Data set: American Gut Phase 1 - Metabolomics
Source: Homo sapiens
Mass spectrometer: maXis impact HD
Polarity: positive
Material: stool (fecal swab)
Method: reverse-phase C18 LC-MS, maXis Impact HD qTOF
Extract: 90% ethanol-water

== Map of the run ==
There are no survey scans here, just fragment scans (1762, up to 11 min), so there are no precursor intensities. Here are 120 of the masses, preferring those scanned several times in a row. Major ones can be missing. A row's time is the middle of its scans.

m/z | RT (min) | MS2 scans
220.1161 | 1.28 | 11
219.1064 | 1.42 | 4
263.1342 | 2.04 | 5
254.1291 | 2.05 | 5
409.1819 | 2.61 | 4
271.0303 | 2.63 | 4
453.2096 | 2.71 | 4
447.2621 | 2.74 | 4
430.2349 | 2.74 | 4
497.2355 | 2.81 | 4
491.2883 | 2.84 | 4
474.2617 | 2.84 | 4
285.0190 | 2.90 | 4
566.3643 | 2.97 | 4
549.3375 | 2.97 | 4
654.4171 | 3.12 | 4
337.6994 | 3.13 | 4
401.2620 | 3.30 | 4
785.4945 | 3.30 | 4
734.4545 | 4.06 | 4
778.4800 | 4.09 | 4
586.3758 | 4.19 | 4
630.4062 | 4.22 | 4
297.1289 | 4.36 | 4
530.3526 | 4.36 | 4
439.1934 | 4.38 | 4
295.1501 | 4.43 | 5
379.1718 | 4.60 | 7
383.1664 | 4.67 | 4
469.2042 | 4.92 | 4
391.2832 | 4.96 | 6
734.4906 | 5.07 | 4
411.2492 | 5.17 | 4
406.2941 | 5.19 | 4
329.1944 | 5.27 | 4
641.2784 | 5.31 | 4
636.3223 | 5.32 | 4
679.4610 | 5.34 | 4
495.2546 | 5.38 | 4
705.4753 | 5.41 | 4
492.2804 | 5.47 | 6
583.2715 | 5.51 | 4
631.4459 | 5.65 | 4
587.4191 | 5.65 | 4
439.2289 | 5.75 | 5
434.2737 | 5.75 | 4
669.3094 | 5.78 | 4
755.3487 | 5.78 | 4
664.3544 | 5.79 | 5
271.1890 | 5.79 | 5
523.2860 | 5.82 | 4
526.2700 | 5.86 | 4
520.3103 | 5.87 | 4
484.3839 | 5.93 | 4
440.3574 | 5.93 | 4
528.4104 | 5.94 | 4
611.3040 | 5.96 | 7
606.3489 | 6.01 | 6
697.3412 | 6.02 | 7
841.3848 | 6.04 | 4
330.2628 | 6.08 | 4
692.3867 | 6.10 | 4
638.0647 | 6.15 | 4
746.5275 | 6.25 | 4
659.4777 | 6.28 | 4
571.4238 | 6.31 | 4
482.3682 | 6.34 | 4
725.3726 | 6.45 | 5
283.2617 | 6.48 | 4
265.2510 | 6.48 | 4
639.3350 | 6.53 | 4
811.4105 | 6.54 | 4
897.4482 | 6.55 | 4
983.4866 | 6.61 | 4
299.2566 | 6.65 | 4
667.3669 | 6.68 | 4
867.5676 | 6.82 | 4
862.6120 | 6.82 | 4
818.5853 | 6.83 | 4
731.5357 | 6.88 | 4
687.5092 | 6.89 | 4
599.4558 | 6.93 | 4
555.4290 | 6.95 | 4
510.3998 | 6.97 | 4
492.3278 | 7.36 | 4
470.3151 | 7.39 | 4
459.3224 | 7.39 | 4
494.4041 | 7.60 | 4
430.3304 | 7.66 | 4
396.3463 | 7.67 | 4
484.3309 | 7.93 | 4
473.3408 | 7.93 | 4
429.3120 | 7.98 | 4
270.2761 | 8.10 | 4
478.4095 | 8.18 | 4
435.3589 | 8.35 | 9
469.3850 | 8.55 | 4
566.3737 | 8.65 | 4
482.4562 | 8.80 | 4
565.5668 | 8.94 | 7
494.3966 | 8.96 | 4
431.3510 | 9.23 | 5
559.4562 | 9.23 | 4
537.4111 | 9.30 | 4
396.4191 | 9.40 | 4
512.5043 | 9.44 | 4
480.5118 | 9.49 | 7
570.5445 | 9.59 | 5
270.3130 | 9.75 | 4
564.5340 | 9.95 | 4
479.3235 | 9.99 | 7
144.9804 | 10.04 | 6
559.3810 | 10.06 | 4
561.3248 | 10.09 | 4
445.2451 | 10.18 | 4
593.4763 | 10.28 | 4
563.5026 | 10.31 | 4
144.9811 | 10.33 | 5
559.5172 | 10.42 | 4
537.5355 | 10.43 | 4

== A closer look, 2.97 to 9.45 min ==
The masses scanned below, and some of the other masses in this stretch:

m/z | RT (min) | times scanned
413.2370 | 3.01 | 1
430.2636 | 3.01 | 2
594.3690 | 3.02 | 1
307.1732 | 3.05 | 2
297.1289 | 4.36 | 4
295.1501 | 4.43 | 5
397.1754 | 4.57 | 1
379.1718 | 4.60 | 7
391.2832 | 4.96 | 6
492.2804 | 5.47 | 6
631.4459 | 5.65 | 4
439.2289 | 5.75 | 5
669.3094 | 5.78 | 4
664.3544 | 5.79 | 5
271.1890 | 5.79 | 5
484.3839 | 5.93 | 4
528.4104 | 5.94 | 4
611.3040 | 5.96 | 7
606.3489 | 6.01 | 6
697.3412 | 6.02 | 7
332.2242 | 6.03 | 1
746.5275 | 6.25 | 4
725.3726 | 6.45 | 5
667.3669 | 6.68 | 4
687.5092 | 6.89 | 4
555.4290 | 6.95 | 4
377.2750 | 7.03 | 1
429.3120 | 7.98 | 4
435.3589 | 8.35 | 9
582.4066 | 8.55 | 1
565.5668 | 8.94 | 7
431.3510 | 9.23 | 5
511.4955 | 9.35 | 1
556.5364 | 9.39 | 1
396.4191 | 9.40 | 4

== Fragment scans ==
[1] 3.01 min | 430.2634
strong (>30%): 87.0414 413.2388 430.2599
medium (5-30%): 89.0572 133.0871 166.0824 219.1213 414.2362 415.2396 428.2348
Formula: undetermined. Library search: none.

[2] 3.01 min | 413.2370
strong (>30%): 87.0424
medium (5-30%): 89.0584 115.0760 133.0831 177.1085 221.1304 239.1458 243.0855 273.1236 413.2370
The ion is C18H37O10+. This scan alone may not settle the call. Much of the strong signal is not assigned to this ion.

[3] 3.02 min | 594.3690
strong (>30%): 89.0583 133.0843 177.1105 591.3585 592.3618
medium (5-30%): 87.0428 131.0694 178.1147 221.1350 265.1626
C25H56NO14+; most likely C25H52O14 as [M+NH4]+. No structure assigned. Estimated probability 0.89.
Annotated peaks: 265.1626 C12H25O6+; 131.0694 C6H11O3+; 89.0583 C4H9O2+; 87.0428 C4H7O2+
Chance of each structure for C25H52O14 [M+NH4]+: OCCOCCOCCOCCOCCOCCOCCOCCOCCOCCOCCOCCOCO (in silico) (8%); OCCOCCOCCOCCOCCOCCOCCOCCOCCOCCOCCOCC(O)CO (in silico) (5%); not listed (87%)

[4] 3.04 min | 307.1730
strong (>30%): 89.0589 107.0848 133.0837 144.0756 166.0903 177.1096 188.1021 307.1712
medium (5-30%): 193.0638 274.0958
By mass alone: 144.0756 C5H10N3O2+, 107.0848 C8H11+, 89.0589 C4H9O2+. Commonly read as 89.0589 (polyethylene glycol unit), though other structures fit. Formula: undetermined. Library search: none.

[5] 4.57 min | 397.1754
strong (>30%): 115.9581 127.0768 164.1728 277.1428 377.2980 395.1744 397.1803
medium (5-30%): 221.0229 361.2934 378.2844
Formula: undetermined. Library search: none.

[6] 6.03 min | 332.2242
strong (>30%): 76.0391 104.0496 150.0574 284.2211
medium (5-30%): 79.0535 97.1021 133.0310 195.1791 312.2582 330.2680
Likely Met-C12:0, CCCCCCCCCCCC(=O)NC(CCSC)C(=O)O or a close isomer (C17H33NO3S, [M+H]+). Estimated probability 0.75.
Annotated peaks: 284.2211 C16H30NO3+ loss of CH4S; 150.0574 C5H12NO2S+; 133.0310 C5H9O2S+; 104.0496 C7H6N+; 79.0535 C6H7+; 76.0391 C2H6NO2+
Chance of each structure for C17H33NO3S [M+H]+: Met-C12:0, CCCCCCCCCCCC(=O)NC(CCSC)C(=O)O (47%); not listed (53%)

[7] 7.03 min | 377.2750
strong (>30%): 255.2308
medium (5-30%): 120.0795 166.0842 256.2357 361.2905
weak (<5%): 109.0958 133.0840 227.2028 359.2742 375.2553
By mass alone: 120.0795 C8H10N+. Commonly read as 120.0795 (phenylalanine immonium), though other structures fit. Tentative formulas, best first: C17H37N4O5+ 0.13. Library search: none.

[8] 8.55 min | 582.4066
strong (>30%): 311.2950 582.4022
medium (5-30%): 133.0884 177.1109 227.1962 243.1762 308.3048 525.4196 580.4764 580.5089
Formula: undetermined. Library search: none.

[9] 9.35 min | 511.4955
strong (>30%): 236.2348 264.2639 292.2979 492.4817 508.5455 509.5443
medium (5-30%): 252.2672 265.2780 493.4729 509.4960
Formula: undetermined. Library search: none.

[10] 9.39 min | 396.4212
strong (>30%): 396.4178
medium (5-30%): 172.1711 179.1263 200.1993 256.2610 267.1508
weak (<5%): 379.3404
[M+H]+ of C26H53NO; a weak lead is N-hexadecyldecanamide, CCCCCCCCCCCCCCCCNC(=O)CCCCCCCCC or something close to it.

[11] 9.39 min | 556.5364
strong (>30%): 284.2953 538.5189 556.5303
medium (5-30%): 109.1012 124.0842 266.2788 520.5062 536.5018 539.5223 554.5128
By mass alone: 109.1012 C8H13+. Formula: undetermined. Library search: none.

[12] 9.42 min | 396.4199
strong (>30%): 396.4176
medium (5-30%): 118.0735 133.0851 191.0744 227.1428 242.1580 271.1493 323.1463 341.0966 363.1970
Ion formula probably C26H54NO+. This scan alone may not settle the call.

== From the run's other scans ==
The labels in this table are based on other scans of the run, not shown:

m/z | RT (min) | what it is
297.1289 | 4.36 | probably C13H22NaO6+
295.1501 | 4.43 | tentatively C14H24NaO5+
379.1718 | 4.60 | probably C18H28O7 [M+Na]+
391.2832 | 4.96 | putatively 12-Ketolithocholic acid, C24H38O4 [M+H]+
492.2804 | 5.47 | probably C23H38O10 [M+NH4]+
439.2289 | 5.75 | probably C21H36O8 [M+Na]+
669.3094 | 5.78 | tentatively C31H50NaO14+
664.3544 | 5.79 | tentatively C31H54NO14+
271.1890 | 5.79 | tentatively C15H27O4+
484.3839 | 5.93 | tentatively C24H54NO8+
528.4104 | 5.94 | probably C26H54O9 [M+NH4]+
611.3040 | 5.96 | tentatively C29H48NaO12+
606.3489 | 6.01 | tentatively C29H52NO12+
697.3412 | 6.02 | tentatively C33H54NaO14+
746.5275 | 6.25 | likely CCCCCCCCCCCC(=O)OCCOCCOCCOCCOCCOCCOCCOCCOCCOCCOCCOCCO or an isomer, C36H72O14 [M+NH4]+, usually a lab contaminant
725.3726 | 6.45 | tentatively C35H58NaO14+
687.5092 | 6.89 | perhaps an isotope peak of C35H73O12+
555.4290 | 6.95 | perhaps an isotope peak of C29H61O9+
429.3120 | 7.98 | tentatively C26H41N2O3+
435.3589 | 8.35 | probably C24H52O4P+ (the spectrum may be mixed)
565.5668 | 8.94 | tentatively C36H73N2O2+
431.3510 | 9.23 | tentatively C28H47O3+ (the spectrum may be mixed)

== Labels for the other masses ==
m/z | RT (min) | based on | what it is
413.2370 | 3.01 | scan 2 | probably C18H37O10+ (the spectrum may be mixed)
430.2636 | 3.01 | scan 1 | unassigned
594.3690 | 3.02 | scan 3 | probably C25H52O14 [M+NH4]+, in a PEG-type series, so probably a contaminant
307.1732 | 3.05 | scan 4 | unassigned
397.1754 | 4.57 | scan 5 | unassigned
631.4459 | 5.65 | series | probably an ethoxylated polymer, in a series 44.026 Da apart in neutral mass
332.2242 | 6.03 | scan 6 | likely Met-C12:0 or an isomer, C17H33NO3S [M+H]+
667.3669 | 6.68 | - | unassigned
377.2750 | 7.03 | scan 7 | unassigned
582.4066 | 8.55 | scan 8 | unassigned
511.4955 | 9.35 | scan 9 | unassigned
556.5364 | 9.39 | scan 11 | unassigned
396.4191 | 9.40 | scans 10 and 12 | tentatively N-hexadecyldecanamide or an isomer, C26H53NO [M+H]+